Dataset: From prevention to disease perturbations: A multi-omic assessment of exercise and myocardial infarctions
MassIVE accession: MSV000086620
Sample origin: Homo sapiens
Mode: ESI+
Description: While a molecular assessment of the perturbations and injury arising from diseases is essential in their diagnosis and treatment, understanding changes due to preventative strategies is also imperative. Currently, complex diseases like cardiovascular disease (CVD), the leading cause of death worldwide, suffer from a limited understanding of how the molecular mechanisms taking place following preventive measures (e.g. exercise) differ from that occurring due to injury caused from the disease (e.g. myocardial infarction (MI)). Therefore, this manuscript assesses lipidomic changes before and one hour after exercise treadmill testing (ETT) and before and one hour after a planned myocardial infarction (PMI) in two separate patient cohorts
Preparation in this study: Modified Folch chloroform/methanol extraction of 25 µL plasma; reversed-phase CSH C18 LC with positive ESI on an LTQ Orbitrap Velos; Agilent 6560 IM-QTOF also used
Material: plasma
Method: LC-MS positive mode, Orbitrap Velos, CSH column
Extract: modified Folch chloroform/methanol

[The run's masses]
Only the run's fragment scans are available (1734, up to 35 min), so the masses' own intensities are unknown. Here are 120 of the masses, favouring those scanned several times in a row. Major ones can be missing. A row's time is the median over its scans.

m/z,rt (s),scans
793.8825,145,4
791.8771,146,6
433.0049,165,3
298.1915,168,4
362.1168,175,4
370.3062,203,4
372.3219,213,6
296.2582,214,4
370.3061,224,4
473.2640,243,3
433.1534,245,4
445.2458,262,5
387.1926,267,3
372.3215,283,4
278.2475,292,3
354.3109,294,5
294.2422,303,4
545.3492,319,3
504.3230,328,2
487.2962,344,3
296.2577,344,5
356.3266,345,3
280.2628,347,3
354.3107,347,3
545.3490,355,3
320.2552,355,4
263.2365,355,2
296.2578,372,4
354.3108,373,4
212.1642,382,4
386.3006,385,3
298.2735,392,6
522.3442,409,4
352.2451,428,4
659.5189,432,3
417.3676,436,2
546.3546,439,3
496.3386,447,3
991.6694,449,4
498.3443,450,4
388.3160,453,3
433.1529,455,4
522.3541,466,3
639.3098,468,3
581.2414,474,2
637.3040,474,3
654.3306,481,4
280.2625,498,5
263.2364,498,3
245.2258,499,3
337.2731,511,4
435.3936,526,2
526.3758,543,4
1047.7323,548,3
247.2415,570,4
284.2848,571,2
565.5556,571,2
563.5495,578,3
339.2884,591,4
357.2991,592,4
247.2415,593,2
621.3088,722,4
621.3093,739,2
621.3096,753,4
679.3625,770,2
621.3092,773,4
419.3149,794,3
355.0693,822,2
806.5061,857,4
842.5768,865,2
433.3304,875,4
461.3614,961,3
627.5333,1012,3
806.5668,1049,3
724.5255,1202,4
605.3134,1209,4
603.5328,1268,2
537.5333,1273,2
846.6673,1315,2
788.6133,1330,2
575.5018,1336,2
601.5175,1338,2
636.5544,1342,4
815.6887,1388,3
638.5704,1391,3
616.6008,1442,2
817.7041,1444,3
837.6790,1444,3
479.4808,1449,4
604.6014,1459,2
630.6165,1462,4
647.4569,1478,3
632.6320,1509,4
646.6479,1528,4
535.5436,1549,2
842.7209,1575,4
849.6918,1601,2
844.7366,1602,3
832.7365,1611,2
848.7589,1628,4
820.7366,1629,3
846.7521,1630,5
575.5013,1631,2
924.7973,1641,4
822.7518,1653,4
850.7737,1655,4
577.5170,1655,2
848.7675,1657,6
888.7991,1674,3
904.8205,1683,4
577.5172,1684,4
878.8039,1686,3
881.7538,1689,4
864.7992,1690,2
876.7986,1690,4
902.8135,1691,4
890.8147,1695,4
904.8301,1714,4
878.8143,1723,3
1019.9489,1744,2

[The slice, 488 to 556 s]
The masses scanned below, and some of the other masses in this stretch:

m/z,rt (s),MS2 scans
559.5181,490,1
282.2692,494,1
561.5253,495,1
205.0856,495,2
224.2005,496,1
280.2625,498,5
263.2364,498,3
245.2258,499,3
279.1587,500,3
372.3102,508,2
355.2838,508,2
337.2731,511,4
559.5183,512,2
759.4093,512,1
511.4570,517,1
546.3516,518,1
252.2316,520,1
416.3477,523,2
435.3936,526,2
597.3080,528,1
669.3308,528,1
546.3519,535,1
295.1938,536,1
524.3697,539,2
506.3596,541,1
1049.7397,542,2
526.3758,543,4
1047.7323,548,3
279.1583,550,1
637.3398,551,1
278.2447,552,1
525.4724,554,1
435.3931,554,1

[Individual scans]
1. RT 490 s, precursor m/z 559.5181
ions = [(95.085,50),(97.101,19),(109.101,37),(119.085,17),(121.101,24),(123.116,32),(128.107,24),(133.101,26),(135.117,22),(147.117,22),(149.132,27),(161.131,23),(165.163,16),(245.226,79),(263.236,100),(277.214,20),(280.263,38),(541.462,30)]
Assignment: Ion formula C36H67N2O2+; adduct and structure open.
Peak assignments:
  280.263 = C18H34NO+
  263.236 = C18H31O+
  245.226 = C18H29+
  165.163 = C12H21+
  149.132 = C11H17+
  147.117 = C11H15+
  135.117 = C10H15+
  133.101 = C10H13+
  128.107 = C7H14NO+
  123.116 = C9H15+
  121.101 = C9H13+
  119.085 = C9H11+
  109.101 = C8H13+
  97.101 = C7H13+
  95.085 = C7H11+

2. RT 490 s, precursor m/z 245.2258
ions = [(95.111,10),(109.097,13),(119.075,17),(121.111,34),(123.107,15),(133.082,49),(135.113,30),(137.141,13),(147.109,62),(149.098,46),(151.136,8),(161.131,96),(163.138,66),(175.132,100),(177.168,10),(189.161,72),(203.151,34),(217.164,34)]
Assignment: Ion formula C18H29+; adduct and structure open. Possibly formed in the source. Much of the strong signal is not assigned to this ion.

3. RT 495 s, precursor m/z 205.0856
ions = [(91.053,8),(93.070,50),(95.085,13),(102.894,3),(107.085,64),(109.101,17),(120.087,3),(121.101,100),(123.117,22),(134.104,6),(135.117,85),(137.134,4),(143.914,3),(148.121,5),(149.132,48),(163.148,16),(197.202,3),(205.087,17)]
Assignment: Ion formula C12H13O3+; adduct and structure open.
Peak assignments:
  205.087 = C12H13O3+ precursor
  121.101 = C9H13+ (C3O3 lost)
  107.085 = C8H11+ (C4H2O3 lost)
  93.070 = C7H9+ (C5H4O3 lost)
  91.053 = C7H7+ (C5H6O3 lost)

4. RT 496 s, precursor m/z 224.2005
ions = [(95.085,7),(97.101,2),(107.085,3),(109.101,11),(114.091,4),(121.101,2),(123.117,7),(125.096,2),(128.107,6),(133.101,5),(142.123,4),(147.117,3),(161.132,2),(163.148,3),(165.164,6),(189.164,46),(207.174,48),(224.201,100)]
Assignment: Tentatively the lipid FA 14:2 amide (C14H25NO, [M+H]+).
Peak assignments:
  224.201 = C14H26NO+ precursor
  207.174 = C14H23O+ (NH3 lost)
  189.164 = C14H21+ (H2O + NH3 lost)
  165.164 = C12H21+ (C2H5NO lost)
  163.148 = C12H19+ (C2H7NO lost)
  161.132 = C12H17+
  147.117 = C11H15+
  142.123 = C8H16NO+ (C6H10 lost)
  128.107 = C7H14NO+ (C7H12 lost)
  125.096 = C8H13O+ (C6H13N lost)
  123.117 = C9H15+ (C5H11NO lost)
  121.101 = C9H13+ (C5H13NO lost)
  114.091 = C6H12NO+ (C8H14 lost)
  109.101 = C8H13+ (C6H13NO lost)
  107.085 = C8H11+ (C6H15NO lost)
  97.101 = C7H13+ (C7H13NO lost)
  95.085 = C7H11+ (C7H15NO lost)

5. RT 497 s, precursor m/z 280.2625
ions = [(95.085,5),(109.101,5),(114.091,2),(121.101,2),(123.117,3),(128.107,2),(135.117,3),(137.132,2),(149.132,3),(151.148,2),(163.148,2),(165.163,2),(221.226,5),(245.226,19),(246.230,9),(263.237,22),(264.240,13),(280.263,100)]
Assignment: Tentatively the lipid FA 18:2 amide (C18H33NO, [M+H]+).
Peak assignments:
  280.263 = C18H34NO+ precursor
  263.237 = C18H31O+ (NH3 lost)
  245.226 = C18H29+ (H2O + NH3 lost)
  221.226 = C16H29+ (C2H5NO lost)
  165.163 = C12H21+ (C6H13NO lost)
  163.148 = C12H19+ (C6H15NO lost)
  151.148 = C11H19+ (C7H15NO lost)
  149.132 = C11H17+ (C7H17NO lost)
  137.132 = C10H17+ (C8H17NO lost)
  135.117 = C10H15+ (C8H19NO lost)
  128.107 = C7H14NO+ (C11H20 lost)
  123.117 = C9H15+ (C9H19NO lost)
  121.101 = C9H13+ (C9H21NO lost)
  114.091 = C6H12NO+ (C12H22 lost)
  109.101 = C8H13+ (C10H21NO lost)
  95.085 = C7H11+ (C11H23NO lost)

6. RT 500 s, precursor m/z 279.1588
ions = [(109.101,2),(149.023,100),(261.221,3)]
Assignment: Likely formula C16H22O4 ([M+H]+, ion C16H23O4+). Class: Benzene and substituted derivatives.
Peak assignments:
  149.023 = C8H5O3+ (C8H18O lost)

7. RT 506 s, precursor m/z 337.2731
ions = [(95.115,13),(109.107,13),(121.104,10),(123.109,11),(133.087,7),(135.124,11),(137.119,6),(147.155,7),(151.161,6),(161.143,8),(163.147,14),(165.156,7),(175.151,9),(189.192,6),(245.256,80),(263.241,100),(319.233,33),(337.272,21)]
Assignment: Tentative composition C21H37O3+. Much of the strong signal is not assigned to this ion.

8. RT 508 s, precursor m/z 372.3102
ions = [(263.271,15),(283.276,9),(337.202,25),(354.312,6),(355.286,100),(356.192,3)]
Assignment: Tentative composition C21H42NO4+.

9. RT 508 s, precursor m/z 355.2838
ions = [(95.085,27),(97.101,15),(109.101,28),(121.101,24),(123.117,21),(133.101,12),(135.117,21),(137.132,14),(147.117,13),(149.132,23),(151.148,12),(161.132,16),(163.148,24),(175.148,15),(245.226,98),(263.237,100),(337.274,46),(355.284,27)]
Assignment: C21H38O4, seen as [M+H]+: MG 18:2. (monoacylglycerol).
Peak assignments:
  355.284 = C21H39O4+ precursor
  337.274 = C21H37O3+ (H2O lost)
  263.237 = C18H31O+ (C3H8O3 lost)
  245.226 = C18H29+
  175.148 = C13H19+
  163.148 = C12H19+ (C9H20O4 lost)
  161.132 = C12H17+
  151.148 = C11H19+
  149.132 = C11H17+
  147.117 = C11H15+
  137.132 = C10H17+
  135.117 = C10H15+
  133.101 = C10H13+
  123.117 = C9H15+
  121.101 = C9H13+
  109.101 = C8H13+
  97.101 = C7H13+
  95.085 = C7H11+

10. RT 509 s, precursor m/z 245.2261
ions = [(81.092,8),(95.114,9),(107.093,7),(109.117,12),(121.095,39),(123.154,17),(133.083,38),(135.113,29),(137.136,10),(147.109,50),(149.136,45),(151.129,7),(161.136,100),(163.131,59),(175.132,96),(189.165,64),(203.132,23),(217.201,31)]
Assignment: Ion formula C18H29+; adduct and structure open. Possibly formed in the source. Much of the strong signal is not assigned to this ion.

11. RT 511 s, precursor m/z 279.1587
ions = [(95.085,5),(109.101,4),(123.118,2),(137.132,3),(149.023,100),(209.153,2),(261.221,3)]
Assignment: Likely formula C16H22O4 ([M+H]+, ion C16H23O4+). Class: Benzene and substituted derivatives.
Peak assignments:
  149.023 = C8H5O3+ (C8H18O lost)
  109.101 = C8H13+ (C8H10O4 lost)
  95.085 = C7H11+ (C9H12O4 lost)

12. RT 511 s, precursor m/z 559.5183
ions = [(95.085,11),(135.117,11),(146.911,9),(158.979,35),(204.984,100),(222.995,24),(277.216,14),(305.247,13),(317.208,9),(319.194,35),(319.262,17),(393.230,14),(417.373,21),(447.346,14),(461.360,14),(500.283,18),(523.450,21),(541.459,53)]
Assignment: Tentative composition C36H67N2O2+. This scan alone may not settle the call.

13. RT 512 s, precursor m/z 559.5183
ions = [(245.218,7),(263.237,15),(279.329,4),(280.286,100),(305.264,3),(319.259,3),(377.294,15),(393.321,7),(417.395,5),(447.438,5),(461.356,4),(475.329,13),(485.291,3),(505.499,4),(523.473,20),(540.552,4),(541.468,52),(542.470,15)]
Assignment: Tentative composition C36H67N2O2+.

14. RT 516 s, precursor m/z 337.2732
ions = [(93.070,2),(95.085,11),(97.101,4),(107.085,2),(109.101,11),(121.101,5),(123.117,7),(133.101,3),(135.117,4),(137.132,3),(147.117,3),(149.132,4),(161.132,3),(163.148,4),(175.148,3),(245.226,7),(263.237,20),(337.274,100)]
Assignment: Appears at about the same time as scan 9, and together they fit one molecule, C21H38O4, as [M+H]+ there and [M+H-H2O]+ here. Probably MG 18:2, C21H38O4, as [M+H-H2O]+.
Peak assignments:
  337.274 = C21H37O3+ precursor
  263.237 = C18H31O+ (C3H6O2 lost)
  245.226 = C18H29+ (C3H8O3 lost)
  175.148 = C13H19+ (C8H18O3 lost)
  163.148 = C12H19+ (C9H18O3 lost)
  161.132 = C12H17+ (C9H20O3 lost)
  149.132 = C11H17+ (C10H20O3 lost)
  147.117 = C11H15+ (C10H22O3 lost)
  137.132 = C10H17+
  135.117 = C10H15+
  133.101 = C10H13+
  123.117 = C9H15+
  121.101 = C9H13+
  109.101 = C8H13+
  107.085 = C8H11+
  97.101 = C7H13+
  95.085 = C7H11+
  93.070 = C7H9+

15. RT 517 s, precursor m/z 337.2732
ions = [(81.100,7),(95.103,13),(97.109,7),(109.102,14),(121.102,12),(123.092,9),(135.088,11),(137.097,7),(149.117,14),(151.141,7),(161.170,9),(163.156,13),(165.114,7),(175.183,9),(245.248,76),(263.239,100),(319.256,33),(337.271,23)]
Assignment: Appears at about the same time as scan 9, and together they fit one molecule, C21H38O4, as [M+H]+ there and [M+H-H2O]+ here. So this ion is probably C21H37O3+.

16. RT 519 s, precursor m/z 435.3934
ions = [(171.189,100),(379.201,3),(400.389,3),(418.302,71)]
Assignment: Ion formula C27H51N2O2+; adduct and structure open. This scan alone may not settle the call. Much of the strong signal is not assigned to this ion.

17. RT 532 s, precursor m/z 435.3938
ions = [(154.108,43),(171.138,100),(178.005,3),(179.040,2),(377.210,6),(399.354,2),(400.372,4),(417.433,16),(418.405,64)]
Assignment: Tentative composition C27H51N2O2+. This scan alone may not settle the call. Much of the strong signal is not assigned to this ion.

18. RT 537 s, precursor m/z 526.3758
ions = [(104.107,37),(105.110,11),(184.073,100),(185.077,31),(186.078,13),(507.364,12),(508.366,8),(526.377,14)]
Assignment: Ion formula C26H55NO7P+; adduct and structure open. Class: Glycerophospholipids. What was isolated is the M+2 isotope of that ion.

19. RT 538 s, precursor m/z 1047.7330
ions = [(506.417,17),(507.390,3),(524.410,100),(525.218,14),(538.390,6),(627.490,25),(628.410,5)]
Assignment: Ion formula C52H109N2O14P2+; adduct and structure open. This scan alone may not settle the call. Much of the strong signal is not assigned to this ion.

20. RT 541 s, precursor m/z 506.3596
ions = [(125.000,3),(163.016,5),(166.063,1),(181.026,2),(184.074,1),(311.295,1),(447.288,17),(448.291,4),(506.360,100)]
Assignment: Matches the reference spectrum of LPC O-18:2: C26H52NO6P, ion [M+H]+. Class: ether lysophosphatidylcholine.
Peak assignments:
  506.360 = C26H53NO6P+ precursor
  447.288 = C23H44O6P+ (C3H9N lost)
  184.074 = C5H15NO4P+
  181.026 = C5H10O5P+
  163.016 = C5H8O4P+
  125.000 = C2H6O4P+

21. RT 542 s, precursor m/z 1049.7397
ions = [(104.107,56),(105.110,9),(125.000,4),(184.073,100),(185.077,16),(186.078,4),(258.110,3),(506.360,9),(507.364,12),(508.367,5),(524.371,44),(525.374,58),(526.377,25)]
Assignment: Tentative composition C52H109N2O14P2+. What was isolated is the M+2 isotope of that ion.

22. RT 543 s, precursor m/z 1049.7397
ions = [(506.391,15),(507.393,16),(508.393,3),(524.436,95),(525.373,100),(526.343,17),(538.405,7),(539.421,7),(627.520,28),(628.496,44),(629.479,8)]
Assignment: Tentative composition C52H109N2O14P2+. What was isolated is the M+2 isotope of that ion.

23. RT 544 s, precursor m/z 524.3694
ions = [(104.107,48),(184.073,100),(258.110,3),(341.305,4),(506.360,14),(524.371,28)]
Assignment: [M+H]+ of LPC 18:0, C26H54NO7P (rule-based lipid annotation).
Peak assignments:
  524.371 = C26H55NO7P+ precursor
  506.360 = C26H53NO6P+ (H2O lost)
  184.073 = C5H15NO4P+
  104.107 = C5H14NO+

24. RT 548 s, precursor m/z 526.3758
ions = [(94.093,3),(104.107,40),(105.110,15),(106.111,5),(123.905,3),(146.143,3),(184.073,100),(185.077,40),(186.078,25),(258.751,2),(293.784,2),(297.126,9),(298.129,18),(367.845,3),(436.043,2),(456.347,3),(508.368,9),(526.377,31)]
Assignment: Tentative composition C26H55NO7P+. What was isolated is the M+2 isotope of that ion.

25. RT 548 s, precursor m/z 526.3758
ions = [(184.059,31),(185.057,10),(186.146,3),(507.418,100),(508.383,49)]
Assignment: Tentative composition C26H55NO7P+. What was isolated is the M+2 isotope of that ion.

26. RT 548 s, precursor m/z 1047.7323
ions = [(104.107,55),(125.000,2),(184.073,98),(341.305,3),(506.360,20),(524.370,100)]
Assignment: Ion formula C52H109N2O14P2+; adduct and structure open. Class: Glycerophospholipids.
Peak assignments:
  506.360 = C26H53NO6P+
  184.073 = C5H15NO4P+
  104.107 = C5H14NO+

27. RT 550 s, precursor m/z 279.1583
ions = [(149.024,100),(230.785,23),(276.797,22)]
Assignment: Likely formula C16H22O4 ([M+H]+, ion C16H23O4+). Class: Benzene and substituted derivatives.
Ranked candidates for C16H22O4 [M+H]+:
  Diisobutyl phthalate, CC(C)COC(=O)c1ccccc1C(=O)OCC(C)C 0.27
  Dibutyl phthalate, CCCCOC(=O)c1ccccc1C(=O)OCCCC 0.07
  Octyl hydrogen phthalate, CCCCCCCCOC(=O)c1ccccc1C(=O)O 0.07
  2-Methyl butyl propyl phthalate, CCCOC(=O)c1ccccc1C(=O)OCC(C)CC 0.03
  other 0.56
Peak assignments:
  149.024 = C8H5O3+ (C8H18O lost)

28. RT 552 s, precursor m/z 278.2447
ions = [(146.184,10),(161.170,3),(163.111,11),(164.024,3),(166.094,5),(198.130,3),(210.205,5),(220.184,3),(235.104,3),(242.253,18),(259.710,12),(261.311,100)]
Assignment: Tentative composition C16H33NNaO+. Another ion of the same compound would help confirm this. Much of the strong signal is not assigned to this ion.

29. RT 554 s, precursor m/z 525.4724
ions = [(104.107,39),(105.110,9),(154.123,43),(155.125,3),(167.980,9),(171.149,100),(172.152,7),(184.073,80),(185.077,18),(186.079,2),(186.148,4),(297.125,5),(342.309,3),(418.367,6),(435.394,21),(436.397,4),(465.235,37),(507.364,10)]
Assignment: By mass alone: 171.149 C9H19N2O+, 154.123 C9H16NO+, 104.107 C5H14NO+. Possible markers: 104.107 (choline).

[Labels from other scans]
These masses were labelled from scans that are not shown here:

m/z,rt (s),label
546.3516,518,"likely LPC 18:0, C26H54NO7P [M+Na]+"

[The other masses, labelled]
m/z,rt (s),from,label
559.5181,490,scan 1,C36H67N2O2+
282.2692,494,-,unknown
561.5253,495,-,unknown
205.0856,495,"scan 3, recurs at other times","C12H13O3+ (perhaps background, or a peak's tail)"
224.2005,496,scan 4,"tentatively FA 14:2 amide, C14H25NO [M+H]+"
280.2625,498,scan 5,"tentatively FA 18:2 amide, C18H33NO [M+H]+"
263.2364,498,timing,probably [M+H-NH3]+ of the molecule that gives 280.2625 (tentatively FA 18:2 amide)
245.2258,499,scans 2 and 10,probably C18H29+ (the spectrum may be mixed)
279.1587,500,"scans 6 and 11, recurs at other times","probably C16H22O4 [M+H]+ (perhaps background, or a peak's tail)"
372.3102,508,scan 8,tentatively C21H42NO4+
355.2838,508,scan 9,"putatively MG 18:2, C21H38O4 [M+H]+"
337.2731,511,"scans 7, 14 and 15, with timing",probably [M+H-H2O]+ of the molecule that gives 355.2838 (putatively MG 18:2)
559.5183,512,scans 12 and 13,tentatively C36H67N2O2+
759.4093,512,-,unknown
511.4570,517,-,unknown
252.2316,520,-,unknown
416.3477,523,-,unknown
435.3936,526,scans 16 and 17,probably C27H51N2O2+ (the spectrum may be mixed)
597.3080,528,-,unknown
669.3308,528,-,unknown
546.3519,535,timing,probably [M+Na]+ of the molecule that gives 524.3697 (LPC 18:0)
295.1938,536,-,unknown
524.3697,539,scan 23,"LPC 18:0, C26H54NO7P [M+H]+"
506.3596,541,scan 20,"putatively LPC O-18:2, C26H52NO6P [M+H]+"
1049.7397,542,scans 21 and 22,perhaps an isotope peak of C52H109N2O14P2+
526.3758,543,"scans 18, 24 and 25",perhaps an isotope peak of C26H55NO7P+
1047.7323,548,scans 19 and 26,probably C52H109N2O14P2+ (the spectrum may be mixed)
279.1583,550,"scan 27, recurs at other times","probably C16H22O4 [M+H]+ (perhaps background, or a peak's tail)"
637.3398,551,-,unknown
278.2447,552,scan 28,tentatively C16H33NNaO+ (the spectrum may be mixed)
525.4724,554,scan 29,unknown
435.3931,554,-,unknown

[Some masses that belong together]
- At 498 s, 2 masses probably come from one molecule, tentatively FA 18:2 amide (C18H33NO): 280.2625 [M+H]+ and 263.2364 [M+H-NH3]+.
- At 508 s, 2 masses probably come from one molecule, putatively MG 18:2 (C21H38O4): 355.2838 [M+H]+ and 337.2731 [M+H-H2O]+.
- At 539 s, 2 masses probably come from one molecule, LPC 18:0 (C26H54NO7P): 524.3697 [M+H]+ and 546.3519 [M+Na]+.